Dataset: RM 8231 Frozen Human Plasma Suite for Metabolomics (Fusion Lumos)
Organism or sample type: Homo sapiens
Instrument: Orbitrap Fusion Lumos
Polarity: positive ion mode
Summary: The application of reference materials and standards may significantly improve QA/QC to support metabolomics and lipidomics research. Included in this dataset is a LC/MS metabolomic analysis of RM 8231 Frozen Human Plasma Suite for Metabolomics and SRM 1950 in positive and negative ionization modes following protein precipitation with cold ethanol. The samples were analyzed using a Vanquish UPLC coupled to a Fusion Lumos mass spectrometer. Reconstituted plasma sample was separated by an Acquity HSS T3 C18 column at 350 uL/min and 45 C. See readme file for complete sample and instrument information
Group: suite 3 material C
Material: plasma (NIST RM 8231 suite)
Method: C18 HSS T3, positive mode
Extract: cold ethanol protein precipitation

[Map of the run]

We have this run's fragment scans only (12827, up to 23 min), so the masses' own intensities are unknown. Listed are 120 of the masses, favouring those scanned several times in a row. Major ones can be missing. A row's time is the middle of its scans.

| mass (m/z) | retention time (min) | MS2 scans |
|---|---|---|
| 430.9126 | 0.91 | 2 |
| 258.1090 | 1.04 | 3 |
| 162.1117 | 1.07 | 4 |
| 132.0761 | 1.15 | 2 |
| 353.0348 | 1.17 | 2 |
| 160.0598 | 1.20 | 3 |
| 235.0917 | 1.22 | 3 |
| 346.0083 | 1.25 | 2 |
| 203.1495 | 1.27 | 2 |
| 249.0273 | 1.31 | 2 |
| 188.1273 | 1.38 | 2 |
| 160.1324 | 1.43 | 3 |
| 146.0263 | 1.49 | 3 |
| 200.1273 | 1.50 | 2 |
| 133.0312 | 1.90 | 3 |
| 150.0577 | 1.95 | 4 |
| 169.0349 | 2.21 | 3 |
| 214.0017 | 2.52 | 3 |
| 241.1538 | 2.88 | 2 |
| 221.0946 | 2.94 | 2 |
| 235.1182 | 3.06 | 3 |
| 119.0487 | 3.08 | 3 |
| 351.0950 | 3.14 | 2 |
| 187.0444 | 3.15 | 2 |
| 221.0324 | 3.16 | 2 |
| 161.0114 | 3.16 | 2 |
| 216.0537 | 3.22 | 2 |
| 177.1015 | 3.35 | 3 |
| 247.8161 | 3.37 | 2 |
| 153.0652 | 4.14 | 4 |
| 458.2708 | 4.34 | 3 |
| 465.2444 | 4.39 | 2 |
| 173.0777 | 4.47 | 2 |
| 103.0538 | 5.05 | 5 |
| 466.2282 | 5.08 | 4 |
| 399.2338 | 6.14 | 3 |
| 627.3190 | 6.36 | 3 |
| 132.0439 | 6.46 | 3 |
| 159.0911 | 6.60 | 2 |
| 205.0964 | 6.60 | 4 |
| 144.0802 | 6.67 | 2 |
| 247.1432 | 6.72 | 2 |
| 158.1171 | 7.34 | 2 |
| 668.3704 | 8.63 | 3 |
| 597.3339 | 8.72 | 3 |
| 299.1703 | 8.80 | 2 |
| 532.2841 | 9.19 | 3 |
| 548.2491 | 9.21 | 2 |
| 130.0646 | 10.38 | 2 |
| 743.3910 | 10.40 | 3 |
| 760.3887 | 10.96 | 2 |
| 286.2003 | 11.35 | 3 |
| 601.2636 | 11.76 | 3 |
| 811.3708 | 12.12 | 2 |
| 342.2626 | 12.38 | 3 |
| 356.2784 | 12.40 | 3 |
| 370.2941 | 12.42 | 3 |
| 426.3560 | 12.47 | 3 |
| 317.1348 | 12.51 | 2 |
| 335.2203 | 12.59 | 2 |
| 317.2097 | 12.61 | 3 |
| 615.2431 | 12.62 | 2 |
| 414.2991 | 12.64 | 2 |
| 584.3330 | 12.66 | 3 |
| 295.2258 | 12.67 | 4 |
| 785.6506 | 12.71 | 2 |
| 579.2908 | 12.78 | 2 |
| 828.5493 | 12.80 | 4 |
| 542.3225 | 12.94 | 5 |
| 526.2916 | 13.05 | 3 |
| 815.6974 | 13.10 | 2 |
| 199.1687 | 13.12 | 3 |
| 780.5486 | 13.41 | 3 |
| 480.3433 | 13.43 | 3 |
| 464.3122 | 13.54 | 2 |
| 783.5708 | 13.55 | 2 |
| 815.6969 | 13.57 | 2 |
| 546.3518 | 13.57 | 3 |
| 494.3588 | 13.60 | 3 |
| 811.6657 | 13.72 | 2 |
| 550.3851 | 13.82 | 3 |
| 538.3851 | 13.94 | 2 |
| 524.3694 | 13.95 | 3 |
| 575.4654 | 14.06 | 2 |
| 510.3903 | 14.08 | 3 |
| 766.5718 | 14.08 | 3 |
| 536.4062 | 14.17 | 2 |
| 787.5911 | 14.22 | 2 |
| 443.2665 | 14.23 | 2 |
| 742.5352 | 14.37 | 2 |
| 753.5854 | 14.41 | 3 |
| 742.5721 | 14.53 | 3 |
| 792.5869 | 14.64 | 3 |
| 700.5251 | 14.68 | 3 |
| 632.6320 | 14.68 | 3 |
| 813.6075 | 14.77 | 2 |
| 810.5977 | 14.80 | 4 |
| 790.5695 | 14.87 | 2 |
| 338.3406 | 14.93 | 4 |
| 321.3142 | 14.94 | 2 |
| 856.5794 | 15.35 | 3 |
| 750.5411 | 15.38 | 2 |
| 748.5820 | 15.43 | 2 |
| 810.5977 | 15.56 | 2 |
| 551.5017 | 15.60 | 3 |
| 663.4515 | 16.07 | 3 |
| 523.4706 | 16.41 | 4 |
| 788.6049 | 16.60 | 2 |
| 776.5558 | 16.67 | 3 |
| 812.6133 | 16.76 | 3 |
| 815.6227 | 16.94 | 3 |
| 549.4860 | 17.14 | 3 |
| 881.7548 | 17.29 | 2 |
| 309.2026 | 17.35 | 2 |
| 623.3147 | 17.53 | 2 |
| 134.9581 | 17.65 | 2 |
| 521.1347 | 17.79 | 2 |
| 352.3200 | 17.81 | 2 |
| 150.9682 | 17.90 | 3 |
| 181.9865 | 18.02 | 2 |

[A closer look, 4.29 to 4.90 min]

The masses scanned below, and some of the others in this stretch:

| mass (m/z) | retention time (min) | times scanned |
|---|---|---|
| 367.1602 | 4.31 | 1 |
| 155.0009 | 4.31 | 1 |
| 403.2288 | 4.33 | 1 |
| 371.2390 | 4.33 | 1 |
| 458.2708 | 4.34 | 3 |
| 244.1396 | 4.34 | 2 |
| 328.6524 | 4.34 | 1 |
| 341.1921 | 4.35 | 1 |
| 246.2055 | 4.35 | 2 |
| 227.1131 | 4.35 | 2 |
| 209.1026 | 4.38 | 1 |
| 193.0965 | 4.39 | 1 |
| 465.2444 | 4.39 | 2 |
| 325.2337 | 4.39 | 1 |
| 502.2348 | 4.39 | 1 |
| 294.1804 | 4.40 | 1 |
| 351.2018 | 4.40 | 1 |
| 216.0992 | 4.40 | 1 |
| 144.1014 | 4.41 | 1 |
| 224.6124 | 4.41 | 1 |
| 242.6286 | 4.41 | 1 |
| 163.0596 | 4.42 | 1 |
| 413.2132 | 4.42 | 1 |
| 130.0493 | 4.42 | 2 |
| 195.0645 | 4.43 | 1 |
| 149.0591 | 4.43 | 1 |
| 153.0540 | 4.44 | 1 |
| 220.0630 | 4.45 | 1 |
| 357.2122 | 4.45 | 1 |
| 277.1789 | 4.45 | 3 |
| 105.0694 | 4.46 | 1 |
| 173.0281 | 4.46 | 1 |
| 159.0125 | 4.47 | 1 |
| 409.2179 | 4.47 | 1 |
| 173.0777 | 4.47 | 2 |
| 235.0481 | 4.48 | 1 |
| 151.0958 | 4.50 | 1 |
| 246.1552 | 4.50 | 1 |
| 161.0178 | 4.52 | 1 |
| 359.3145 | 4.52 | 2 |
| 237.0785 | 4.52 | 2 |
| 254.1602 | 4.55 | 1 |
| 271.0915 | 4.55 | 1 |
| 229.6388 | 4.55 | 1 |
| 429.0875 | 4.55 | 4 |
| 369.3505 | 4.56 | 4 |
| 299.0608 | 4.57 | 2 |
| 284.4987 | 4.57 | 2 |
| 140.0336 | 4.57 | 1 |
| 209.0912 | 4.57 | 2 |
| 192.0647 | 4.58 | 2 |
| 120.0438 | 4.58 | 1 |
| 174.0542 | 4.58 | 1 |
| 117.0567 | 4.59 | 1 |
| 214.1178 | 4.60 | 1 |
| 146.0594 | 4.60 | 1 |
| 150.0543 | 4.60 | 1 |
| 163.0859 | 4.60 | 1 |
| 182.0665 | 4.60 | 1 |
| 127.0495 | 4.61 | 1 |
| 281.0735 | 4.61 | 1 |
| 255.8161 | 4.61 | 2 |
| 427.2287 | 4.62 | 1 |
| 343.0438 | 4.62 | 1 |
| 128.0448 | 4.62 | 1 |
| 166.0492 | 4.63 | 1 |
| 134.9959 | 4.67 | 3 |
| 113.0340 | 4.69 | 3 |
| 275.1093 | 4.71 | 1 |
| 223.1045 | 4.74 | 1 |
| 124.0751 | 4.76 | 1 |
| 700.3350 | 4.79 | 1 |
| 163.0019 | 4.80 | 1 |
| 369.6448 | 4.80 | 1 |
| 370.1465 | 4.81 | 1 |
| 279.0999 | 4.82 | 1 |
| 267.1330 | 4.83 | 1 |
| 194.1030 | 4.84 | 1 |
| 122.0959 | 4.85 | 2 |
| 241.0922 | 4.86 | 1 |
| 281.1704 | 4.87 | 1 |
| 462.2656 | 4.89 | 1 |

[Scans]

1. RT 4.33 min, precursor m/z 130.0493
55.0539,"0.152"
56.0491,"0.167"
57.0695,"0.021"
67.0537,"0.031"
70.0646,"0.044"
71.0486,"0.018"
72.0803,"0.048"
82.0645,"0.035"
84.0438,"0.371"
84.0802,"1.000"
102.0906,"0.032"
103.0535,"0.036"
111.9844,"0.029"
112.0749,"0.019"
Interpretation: Likely formula C5H7NO3 ([M+H]+, ion C5H8NO3+). Much of the strong signal is not assigned to this ion.

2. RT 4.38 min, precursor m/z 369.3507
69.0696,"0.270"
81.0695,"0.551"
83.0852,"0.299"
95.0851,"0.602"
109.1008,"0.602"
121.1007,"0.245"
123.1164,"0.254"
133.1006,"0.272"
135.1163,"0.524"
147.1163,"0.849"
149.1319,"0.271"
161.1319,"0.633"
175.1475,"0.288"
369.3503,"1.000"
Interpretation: The ion is C27H45+. Estimated probability 1.00. Likely class: Steroids and steroid derivatives.
Annotated peaks:
m/z 69.0696 C5H9+
m/z 81.0695 C6H9+
m/z 83.0852 C6H11+
m/z 95.0851 C7H11+
m/z 109.1008 C8H13+
m/z 121.1007 C9H13+
m/z 123.1164 C9H15+
m/z 133.1006 C10H13+
m/z 135.1163 C10H15+
m/z 147.1163 C11H15+
m/z 149.1319 C11H17+
m/z 161.1319 C12H17+
m/z 175.1475 C13H19+
m/z 369.3503 precursor

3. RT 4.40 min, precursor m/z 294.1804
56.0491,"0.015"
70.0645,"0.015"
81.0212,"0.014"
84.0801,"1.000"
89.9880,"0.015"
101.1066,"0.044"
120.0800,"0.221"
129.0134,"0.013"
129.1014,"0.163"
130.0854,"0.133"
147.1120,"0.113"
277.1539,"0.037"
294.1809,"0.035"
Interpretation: The ion is C15H24N3O3+. Estimated probability 1.00. Likely class: Carboxylic acids and derivatives. May be an in-source fragment.
Annotated peaks:
m/z 84.0801 C5H10N+
m/z 101.1066 C5H13N2+
m/z 120.0800 C8H10N+
m/z 129.1014 C6H13N2O+
m/z 130.0854 C6H12NO2+
m/z 147.1120 C6H15N2O2+
m/z 294.1809 precursor

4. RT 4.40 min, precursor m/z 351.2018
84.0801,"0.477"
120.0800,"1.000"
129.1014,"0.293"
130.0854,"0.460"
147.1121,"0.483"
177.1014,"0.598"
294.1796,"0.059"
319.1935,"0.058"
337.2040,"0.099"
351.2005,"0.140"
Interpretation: Likely formula C17H26N4O4 ([M+H]+, ion C17H27N4O4+). Estimated probability 1.00.
Annotated peaks:
m/z 84.0801 C5H10N+
m/z 120.0800 C8H10N+
m/z 129.1014 C6H13N2O+
m/z 130.0854 C6H12NO2+
m/z 147.1121 C6H15N2O2+
m/z 177.1014 C10H13N2O+
m/z 294.1796 C15H24N3O3+ (C2H3NO lost)
m/z 351.2005 precursor
Chance of each structure for C17H26N4O4 [M+H]+:
glycylphenylalanyllysine, NCCCCC(NC(=O)C(Cc1ccccc1)NC(=O)CN)C(=O)O, p=0.57
other, p=0.43

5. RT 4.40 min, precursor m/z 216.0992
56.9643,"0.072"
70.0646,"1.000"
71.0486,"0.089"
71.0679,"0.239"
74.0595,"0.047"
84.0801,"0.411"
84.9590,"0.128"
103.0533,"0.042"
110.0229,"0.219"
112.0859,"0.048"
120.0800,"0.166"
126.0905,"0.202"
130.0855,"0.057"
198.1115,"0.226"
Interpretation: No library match. Formula: undetermined. Small ions: 130.0855 C6H12NO2+, 126.0905 C7H12NO+, 120.0800 C8H10N+, 110.0229 C5H4NO2+, 84.0801 C5H10N+, 71.0486 C4H7O+, 70.0646 C4H8N+. Possible markers: 120.0800 (phenylalanine immonium), 84.0801 (lysine or pipecolate immonium), 70.0646 (proline immonium).

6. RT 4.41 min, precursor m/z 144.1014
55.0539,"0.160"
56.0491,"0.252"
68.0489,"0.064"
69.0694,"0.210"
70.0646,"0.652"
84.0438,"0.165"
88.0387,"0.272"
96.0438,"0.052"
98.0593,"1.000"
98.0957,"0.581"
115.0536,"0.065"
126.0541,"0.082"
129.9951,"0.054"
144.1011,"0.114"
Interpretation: The ion is C7H14NO2+. Estimated probability 0.99.
Annotated peaks:
m/z 55.0539 C4H7+ (C3H7NO2 lost)
m/z 56.0491 C3H6N+ (C4H8O2 lost)
m/z 68.0489 C4H6N+ (C3H8O2 lost)
m/z 69.0694 C5H9+ (C2H5NO2 lost)
m/z 70.0646 C4H8N+ (C3H6O2 lost)
m/z 84.0438 C4H6NO+ (C3H8O lost)
m/z 88.0387 C3H6NO2+ (C4H8 lost)
m/z 96.0438 C5H6NO+
m/z 98.0593 C5H8NO+ (C2H6O lost)
m/z 98.0957 C6H12N+ (CH2O2 lost)
m/z 144.1011 precursor

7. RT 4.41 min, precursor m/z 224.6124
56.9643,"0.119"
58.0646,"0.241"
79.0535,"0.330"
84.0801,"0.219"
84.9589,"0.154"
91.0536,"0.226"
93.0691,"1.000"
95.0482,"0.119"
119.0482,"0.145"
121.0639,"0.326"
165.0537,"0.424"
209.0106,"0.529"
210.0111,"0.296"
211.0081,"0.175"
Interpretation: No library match. Formula: undetermined.

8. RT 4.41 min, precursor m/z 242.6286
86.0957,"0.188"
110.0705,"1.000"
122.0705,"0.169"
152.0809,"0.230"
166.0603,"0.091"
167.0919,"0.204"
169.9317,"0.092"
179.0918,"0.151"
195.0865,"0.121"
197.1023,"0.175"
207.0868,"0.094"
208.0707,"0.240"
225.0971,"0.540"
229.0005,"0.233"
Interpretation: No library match. Formula: undetermined.

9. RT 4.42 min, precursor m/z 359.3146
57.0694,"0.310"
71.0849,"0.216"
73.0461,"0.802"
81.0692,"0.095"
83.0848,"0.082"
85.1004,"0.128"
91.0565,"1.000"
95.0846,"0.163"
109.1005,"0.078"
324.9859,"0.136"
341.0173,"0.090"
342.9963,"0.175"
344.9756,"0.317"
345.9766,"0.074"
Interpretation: The ion is C21H43O4+. Much of the strong signal is not assigned to this ion.

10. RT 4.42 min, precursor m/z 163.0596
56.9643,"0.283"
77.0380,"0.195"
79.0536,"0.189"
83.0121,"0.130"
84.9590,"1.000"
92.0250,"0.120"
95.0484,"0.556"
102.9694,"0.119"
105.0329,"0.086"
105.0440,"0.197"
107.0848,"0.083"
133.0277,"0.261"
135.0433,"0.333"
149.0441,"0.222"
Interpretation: Tentative composition C6H11O5+. Much of the strong signal is not assigned to this ion.

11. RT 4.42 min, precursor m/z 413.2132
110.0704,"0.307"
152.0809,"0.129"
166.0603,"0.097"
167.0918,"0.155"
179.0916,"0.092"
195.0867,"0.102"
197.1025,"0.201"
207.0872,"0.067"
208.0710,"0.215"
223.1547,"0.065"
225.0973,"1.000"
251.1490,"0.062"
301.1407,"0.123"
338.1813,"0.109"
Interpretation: Likely formula C17H28N6O6 ([M+H]+, ion C17H29N6O6+). Estimated probability 0.98. Likely class: Polypeptides.
Annotated peaks:
m/z 110.0704 C5H8N3+
m/z 152.0809 C7H10N3O+
m/z 166.0603 C7H8N3O2+
m/z 167.0918 C7H11N4O+
m/z 179.0916 C8H11N4O+
m/z 195.0867 C8H11N4O2+
m/z 197.1025 C8H13N4O2+
m/z 208.0710 C9H10N3O3+
m/z 223.1547 C11H19N4O+
m/z 225.0973 C9H13N4O3+
m/z 251.1490 C12H19N4O2+
m/z 301.1407 C16H19N3O3+•
Chance of each structure for C17H28N6O6 [M+H]+:
CC(C)CC(NC(=O)C(Cc1cnc[nH]1)NC(=O)C(N)CO)C(=O)NCC(=O)O (in silico), p=0.06
CCC(C)C(NC(=O)C(Cc1cnc[nH]1)NC(=O)C(N)CO)C(=O)NCC(=O)O (in silico), p=0.05
other, p=0.89

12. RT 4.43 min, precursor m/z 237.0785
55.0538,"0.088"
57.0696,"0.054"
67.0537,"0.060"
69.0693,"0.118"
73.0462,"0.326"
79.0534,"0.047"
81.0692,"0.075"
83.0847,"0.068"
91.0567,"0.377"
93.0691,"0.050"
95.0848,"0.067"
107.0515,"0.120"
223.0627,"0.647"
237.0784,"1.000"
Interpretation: Likely siloxane background ion. Estimated probability 0.95.

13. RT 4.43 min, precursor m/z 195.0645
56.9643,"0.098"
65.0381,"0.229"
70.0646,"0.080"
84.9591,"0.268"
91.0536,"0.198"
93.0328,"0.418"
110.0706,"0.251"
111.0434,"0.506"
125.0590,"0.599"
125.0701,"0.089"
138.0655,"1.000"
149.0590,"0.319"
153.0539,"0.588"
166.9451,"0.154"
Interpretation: Likely formula C10H10O4 ([M+H]+, ion C10H11O4+). Estimated probability 0.93.
Annotated peaks:
m/z 65.0381 C5H5+
m/z 91.0536 C7H7+
m/z 93.0328 C6H5O+
m/z 111.0434 C6H7O2+ (C4H4O2 lost)
m/z 125.0590 C7H9O2+ (C3H2O2 lost)
m/z 149.0590 C9H9O2+ (CH2O2 lost)
m/z 153.0539 C8H9O3+ (C2H2O lost)
Chance of each structure for C10H10O4 [M+H]+:
Vanillin acetate, COc1cc(C=O)ccc1OC(C)=O, p=0.11
3-acetyl-4-hydroxy-5-methoxybenzaldehyde, COc1cc(C=O)cc(C(C)=O)c1O, p=0.07
other, p=0.82

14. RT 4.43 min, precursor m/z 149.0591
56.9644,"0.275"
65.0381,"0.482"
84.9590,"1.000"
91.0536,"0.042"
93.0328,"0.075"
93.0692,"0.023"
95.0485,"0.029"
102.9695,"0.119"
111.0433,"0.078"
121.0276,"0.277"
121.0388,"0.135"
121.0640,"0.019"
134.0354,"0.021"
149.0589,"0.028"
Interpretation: Tentative composition C9H9O2+. Much of the strong signal is not assigned to this ion.

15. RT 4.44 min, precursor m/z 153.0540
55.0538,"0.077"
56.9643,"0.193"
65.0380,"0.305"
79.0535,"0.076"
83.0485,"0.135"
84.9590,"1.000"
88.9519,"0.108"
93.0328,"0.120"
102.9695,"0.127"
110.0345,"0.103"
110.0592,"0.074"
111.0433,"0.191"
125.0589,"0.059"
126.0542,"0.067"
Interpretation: Tentative composition C8H9O3+. Much of the strong signal is not assigned to this ion.

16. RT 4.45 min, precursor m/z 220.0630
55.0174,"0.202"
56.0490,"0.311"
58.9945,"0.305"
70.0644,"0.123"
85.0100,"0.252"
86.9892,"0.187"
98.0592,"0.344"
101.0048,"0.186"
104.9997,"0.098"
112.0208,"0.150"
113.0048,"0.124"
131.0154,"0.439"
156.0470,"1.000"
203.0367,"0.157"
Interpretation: Likely formula C8H13NO4S ([M+H]+, ion C8H14NO4S+). Estimated probability 0.91. Likely class: Carboxylic acids and derivatives.
Annotated peaks:
m/z 55.0174 C3H3O+
m/z 56.0490 C3H6N+
m/z 58.9945 C2H3S+
m/z 70.0644 C4H8N+
m/z 85.0100 C4H5S+
m/z 86.9892 C3H3OS+
m/z 98.0592 C5H8NO+
m/z 101.0048 C4H5OS+
m/z 104.9997 C3H5O2S+
m/z 112.0208 C5H6NS+
m/z 113.0048 C5H5OS+
m/z 131.0154 C5H7O2S+ (C3H7NO2 lost)
m/z 156.0470 C7H10NOS+ (CH2O2 + H2O lost)
m/z 203.0367 C8H11O4S+ (NH3 lost)
Chance of each structure for C8H13NO4S [M+H]+:
O=C(O)CCCC1NC(C(=O)O)CS1 (in silico), p=0.13
other, p=0.87

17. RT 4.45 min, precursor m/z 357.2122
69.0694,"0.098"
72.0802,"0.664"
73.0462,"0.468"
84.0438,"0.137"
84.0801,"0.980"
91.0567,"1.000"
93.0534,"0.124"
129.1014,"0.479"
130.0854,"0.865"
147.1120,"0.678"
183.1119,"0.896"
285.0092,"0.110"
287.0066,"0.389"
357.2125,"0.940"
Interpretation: Likely formula C16H28N4O5 ([M+H]+, ion C16H29N4O5+). Estimated probability 0.87. Likely class: Polypeptides.
Annotated peaks:
m/z 69.0694 C5H9+
m/z 72.0802 C4H10N+
m/z 84.0438 C4H6NO+
m/z 84.0801 C5H10N+
m/z 93.0534 C3H9O3+
m/z 129.1014 C6H13N2O+
m/z 130.0854 C6H12NO2+
m/z 147.1120 C6H15N2O2+
m/z 183.1119 C9H15N2O2+
m/z 357.2125 precursor
Chance of each structure:
PyroGlu-Val-Lys, CC(C)C(NC(=O)C1CCC(=O)N1)C(=O)NC(CCCCN)C(=O)O as [M+H]+, p=0.47
glutamylvalyllysine, CC(C)C(NC(=O)C(N)CCC(=O)O)C(=O)NC(CCCCN)C(=O)O as [M+H-H2O]+, p=0.08
other, p=0.45

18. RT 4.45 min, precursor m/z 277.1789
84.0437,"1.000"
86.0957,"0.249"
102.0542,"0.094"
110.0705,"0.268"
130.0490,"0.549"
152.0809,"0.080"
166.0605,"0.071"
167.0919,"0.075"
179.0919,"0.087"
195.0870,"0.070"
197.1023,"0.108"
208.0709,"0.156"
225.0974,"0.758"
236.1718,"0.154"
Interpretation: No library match. Formula: undetermined. Small ions: 86.0957 C5H12N+, 84.0437 C4H6NO+. Possible markers: 86.0957 (leucine or isoleucine immonium), 84.0437 (glutamate or glutamine fragment).

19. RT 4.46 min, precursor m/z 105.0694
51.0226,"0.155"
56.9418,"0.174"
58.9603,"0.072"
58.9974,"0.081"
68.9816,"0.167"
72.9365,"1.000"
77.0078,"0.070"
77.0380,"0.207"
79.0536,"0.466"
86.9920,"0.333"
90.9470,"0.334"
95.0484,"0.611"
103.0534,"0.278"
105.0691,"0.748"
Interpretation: Tentative composition C8H9+.

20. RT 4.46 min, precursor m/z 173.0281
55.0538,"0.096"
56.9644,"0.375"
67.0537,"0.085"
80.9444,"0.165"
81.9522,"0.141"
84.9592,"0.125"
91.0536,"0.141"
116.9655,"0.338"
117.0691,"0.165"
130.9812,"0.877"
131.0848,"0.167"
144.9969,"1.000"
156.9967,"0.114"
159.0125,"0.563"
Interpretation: Likely inorganic or metal-containing ion. A better scan would help confirm this. Estimated probability 0.78.

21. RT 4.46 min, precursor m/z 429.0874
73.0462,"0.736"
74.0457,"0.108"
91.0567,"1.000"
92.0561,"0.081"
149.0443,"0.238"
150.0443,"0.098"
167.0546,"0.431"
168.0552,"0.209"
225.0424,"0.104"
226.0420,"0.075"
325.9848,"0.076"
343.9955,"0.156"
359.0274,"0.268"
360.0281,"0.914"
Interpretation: Likely siloxane background ion. A better scan would help confirm this. Estimated probability 0.93.

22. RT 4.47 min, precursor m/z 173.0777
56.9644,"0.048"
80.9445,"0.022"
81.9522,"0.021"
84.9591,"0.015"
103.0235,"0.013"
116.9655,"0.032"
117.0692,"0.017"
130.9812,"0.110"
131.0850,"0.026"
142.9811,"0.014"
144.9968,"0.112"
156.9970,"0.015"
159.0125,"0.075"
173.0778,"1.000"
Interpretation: Tentative composition C6H14NaO4+. Another ion of the same compound would help confirm this.

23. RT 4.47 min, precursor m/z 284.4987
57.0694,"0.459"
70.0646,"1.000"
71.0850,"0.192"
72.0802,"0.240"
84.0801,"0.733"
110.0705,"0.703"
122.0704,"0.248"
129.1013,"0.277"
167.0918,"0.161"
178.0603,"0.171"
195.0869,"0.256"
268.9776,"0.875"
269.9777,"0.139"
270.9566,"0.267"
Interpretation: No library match. Formula: undetermined. Small ions: 84.0801 C5H10N+, 72.0802 C4H10N+, 71.0850 C5H11+, 70.0646 C4H8N+, 57.0694 C4H9+. Possible markers: 84.0801 (lysine or pipecolate immonium), 70.0646 (proline immonium).

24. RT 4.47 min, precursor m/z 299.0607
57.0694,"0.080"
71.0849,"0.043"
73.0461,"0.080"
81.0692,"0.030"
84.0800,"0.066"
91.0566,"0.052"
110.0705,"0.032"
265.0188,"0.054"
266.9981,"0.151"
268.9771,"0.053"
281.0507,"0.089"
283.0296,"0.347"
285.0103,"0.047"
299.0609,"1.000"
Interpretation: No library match. Formula: undetermined. Small ions: 110.0705 C5H8N3+, 84.0800 C5H10N+, 81.0692 C6H9+, 71.0849 C5H11+, 57.0694 C4H9+. Possible markers: 84.0800 (lysine or pipecolate immonium).

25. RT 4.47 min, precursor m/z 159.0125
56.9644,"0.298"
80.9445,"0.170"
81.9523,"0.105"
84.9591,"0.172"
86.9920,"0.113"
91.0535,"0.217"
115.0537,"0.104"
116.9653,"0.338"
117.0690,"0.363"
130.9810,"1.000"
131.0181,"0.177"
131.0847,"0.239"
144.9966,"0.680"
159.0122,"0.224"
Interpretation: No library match. Formula: undetermined. Mass differences fit CO to 131.0181, C2H4 to 130.9810, C3H6 to 116.9653.

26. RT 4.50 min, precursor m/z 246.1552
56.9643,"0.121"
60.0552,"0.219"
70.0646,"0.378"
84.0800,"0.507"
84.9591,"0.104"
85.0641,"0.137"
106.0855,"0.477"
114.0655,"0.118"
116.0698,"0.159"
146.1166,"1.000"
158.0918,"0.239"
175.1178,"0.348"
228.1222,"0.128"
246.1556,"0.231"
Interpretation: Likely formula C9H19N5O3 ([M+H]+, ion C9H20N5O3+). Estimated probability 0.95. Likely class: Carboxylic acids and derivatives.
Annotated peaks:
m/z 70.0646 C4H8N+
m/z 84.0800 C5H10N+
m/z 85.0641 C5H9O+
m/z 106.0855 C4H12NO2+
m/z 114.0655 C4H8N3O+
m/z 116.0698 C5H10NO2+
m/z 146.1166 C7H16NO2+
m/z 158.0918 C6H12N3O2+ (C3H8N2O lost)
m/z 175.1178 C6H15N4O2+ (C3H5NO lost)
m/z 246.1556 precursor
Chance of each structure for C9H19N5O3 [M+H]+:
alanylarginine, CC(N)C(=O)NC(CCCN=C(N)N)C(=O)O, p=0.10
Arginylalanine, CC(NC(=O)C(N)CCCNC(=N)N)C(=O)O, p=0.03
other, p=0.87

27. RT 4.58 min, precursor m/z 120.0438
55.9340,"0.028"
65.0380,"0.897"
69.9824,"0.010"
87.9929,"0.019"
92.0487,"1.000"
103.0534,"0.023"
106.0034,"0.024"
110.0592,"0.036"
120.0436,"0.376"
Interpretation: The ion is C7H6NO+. Estimated probability 1.00.
Annotated peaks:
m/z 65.0380 C5H5+ (C2HNO lost)
m/z 92.0487 C6H6N+ (CO lost)
m/z 120.0436 precursor

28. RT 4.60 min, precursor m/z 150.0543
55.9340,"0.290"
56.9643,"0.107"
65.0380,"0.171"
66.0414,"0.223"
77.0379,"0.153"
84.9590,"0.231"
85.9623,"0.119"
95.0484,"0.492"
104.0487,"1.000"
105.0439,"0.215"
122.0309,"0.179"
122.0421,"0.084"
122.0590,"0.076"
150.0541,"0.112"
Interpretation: The ion is C8H8NO2+. Estimated probability 0.94.
Annotated peaks:
m/z 65.0380 C5H5+ (C3H3NO2 lost)
m/z 77.0379 C6H5+ (C2H3NO2 lost)
m/z 95.0484 C6H7O+ (C2HNO lost)
m/z 104.0487 C7H6N+ (CH2O2 lost)
m/z 122.0590 C7H8NO+ (CO lost)
m/z 150.0541 precursor

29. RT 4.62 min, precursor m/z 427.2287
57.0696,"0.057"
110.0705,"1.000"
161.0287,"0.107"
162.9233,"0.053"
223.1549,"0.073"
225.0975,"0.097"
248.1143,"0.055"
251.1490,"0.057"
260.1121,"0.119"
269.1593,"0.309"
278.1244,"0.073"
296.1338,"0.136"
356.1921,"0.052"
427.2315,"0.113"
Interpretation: Likely formula C18H30N6O6 ([M+H]+, ion C18H31N6O6+). Estimated probability 0.98. Likely class: Polypeptides.
Annotated peaks:
m/z 57.0696 C4H9+
m/z 110.0705 C5H8N3+
m/z 225.0975 C9H13N4O3+
m/z 251.1490 C12H19N4O2+
m/z 269.1593 C12H21N4O3+
m/z 296.1338 C12H18N5O4+
m/z 427.2315 precursor

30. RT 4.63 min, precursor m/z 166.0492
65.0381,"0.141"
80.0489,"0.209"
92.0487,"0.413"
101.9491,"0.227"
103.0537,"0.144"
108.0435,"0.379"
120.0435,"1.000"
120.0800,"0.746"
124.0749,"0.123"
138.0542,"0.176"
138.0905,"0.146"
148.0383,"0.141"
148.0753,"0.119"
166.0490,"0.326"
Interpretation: The ion is C8H8NO3+. Estimated probability 0.99.
Annotated peaks:
m/z 65.0381 C5H5+
m/z 80.0489 C5H6N+ (C3H2O3 lost)
m/z 92.0487 C6H6N+ (C2H2O3 lost)
m/z 108.0435 C6H6NO+ (C2H2O2 lost)
m/z 120.0435 C7H6NO+ (CH2O2 lost)
m/z 138.0542 C7H8NO2+ (CO lost)
m/z 148.0383 C8H6NO2+ (H2O lost)
m/z 166.0490 precursor

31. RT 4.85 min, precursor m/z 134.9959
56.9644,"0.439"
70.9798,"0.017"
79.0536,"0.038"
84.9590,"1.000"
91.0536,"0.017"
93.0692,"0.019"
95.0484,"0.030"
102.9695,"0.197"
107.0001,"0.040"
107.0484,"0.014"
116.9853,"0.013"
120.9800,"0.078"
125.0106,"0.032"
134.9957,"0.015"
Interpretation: Reads as calcium adduct ion (CaC2H7O4+). Estimated probability 0.78.

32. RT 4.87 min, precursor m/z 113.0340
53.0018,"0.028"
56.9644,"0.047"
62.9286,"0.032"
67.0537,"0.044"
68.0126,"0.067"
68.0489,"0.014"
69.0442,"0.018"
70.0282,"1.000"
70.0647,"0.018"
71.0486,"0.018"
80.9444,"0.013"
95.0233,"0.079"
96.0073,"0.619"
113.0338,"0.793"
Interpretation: [M+H]+ of C4H4N2O2; best candidate, uncertain: Uracil, O=c1cc[nH]c(=O)[nH]1. Estimated probability 0.61. Likely class: Diazines.
Annotated peaks:
m/z 68.0126 C3H2NO+ (CH3NO lost)
m/z 70.0282 C3H4NO+ (HNCO lost)
m/z 95.0233 C4H3N2O+ (H2O lost)
m/z 96.0073 C4H2NO2+ (NH3 lost)
m/z 113.0338 precursor
Chance of each structure for C4H4N2O2 [M+H]+:
Uracil, O=c1cc[nH]c(=O)[nH]1, p=0.61
other, p=0.39

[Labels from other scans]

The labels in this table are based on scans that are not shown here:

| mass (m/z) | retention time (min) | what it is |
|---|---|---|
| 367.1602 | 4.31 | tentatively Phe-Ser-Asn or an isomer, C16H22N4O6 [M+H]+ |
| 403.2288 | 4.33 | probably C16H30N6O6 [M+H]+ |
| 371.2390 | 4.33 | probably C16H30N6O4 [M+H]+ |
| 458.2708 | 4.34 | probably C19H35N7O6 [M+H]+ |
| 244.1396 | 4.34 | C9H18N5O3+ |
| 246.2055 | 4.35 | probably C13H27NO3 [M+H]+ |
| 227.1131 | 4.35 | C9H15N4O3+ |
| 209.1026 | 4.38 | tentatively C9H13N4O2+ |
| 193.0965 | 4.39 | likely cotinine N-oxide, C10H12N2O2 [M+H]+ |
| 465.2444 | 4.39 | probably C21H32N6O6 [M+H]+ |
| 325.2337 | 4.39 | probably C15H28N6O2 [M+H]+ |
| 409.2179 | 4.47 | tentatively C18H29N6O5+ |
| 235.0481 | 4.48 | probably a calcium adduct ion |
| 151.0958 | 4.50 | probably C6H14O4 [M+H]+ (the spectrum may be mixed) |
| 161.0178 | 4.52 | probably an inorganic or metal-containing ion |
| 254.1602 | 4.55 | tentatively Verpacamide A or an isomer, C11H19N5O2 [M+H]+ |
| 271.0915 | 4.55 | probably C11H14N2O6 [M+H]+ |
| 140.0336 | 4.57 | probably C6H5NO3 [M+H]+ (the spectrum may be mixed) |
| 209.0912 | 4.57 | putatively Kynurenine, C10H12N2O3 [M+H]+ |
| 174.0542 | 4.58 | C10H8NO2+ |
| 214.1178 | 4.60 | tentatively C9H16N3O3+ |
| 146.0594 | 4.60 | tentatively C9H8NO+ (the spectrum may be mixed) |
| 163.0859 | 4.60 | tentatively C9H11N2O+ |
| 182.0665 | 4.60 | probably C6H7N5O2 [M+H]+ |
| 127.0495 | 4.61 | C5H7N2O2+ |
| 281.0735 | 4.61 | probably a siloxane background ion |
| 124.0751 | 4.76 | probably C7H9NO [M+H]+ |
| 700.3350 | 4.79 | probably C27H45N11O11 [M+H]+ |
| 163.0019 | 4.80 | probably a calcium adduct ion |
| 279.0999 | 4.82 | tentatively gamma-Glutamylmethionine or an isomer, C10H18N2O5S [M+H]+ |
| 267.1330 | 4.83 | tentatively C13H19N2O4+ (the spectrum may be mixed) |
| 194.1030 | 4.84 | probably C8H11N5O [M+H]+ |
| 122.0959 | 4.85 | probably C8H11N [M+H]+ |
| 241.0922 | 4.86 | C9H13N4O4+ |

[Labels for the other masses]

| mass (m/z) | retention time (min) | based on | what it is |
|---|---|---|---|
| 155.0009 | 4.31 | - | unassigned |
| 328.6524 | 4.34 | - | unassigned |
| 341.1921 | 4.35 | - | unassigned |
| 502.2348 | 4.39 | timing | probably [M+2Na-H]+ of the molecule that gives 458.2708 (C19H35N7O6) |
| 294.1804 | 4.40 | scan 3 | C15H24N3O3+ |
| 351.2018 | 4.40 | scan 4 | probably C17H26N4O4 [M+H]+ |
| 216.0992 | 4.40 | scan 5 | unassigned |
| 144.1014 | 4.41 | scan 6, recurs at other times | C7H14NO2+ (perhaps background, or a peak's tail) |
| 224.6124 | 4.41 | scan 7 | unassigned |
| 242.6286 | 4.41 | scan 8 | unassigned |
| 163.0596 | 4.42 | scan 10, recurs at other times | tentatively C6H11O5+ (the spectrum may be mixed) (perhaps background, or a peak's tail) |
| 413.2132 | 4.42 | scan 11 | probably C17H28N6O6 [M+H]+ |
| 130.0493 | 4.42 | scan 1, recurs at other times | probably C5H7NO3 [M+H]+ (the spectrum may be mixed) (perhaps background, or a peak's tail) |
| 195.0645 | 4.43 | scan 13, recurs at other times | probably C10H10O4 [M+H]+ (perhaps background, or a peak's tail) |
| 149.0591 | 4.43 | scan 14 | tentatively C9H9O2+ (the spectrum may be mixed) |
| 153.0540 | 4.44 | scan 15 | tentatively C8H9O3+ (the spectrum may be mixed) |
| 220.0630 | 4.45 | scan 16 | probably C8H13NO4S [M+H]+ |
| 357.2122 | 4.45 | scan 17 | probably C16H28N4O5 [M+H]+ |
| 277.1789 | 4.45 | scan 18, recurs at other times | unassigned (perhaps background, or a peak's tail) |
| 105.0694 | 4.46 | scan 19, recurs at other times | tentatively C8H9+ (perhaps background, or a peak's tail) |
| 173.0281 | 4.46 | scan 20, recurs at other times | probably an inorganic or metal-containing ion (perhaps background, or a peak's tail) |
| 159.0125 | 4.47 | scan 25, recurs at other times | unassigned (perhaps background, or a peak's tail) |
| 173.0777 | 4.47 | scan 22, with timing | probably [M+Na]+ of the molecule that gives 151.0958 (C6H14O4) |
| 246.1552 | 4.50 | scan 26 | probably C9H19N5O3 [M+H]+ |
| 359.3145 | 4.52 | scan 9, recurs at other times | probably C21H43O4+ (the spectrum may be mixed) (perhaps background, or a peak's tail) |
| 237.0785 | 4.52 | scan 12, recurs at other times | probably a siloxane background ion (perhaps background, or a peak's tail) |
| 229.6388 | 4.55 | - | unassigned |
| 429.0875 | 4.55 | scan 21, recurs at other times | probably a siloxane background ion (perhaps background, or a peak's tail) |
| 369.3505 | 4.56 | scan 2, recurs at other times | C27H45+ (perhaps background, or a peak's tail) |
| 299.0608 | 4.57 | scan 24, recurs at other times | unassigned (perhaps background, or a peak's tail) |
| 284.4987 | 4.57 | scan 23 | unassigned |
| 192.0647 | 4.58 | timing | probably [M+H-NH3]+ of the molecule that gives 209.0912 (putatively Kynurenine) |
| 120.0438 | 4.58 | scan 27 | C7H6NO+ |
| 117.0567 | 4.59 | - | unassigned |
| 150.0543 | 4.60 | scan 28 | C8H8NO2+ |
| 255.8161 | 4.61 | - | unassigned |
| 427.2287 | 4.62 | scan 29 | probably C18H30N6O6 [M+H]+ |
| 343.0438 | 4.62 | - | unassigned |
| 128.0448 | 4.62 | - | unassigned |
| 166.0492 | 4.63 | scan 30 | C8H8NO3+ |
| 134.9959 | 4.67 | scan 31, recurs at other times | probably a calcium adduct ion (perhaps background, or a peak's tail) |
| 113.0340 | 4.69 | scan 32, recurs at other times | tentatively Uracil, C4H4N2O2 [M+H]+ (perhaps background, or a peak's tail) |
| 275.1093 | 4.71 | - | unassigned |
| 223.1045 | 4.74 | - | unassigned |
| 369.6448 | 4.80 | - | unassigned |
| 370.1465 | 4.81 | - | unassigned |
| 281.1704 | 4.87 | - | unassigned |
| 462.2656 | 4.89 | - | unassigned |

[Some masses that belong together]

- At 4.34 min, 2 masses probably come from one molecule, C19H35N7O6: 458.2708 [M+H]+ and 502.2348 [M+2Na-H]+.
- At 4.50 min, 2 masses probably come from one molecule, C6H14O4: 151.0958 [M+H]+ and 173.0777 [M+Na]+.
- At 4.57 min, 2 masses probably come from one molecule, putatively Kynurenine (C10H12N2O3): 209.0912 [M+H]+ and 192.0647 [M+H-NH3]+.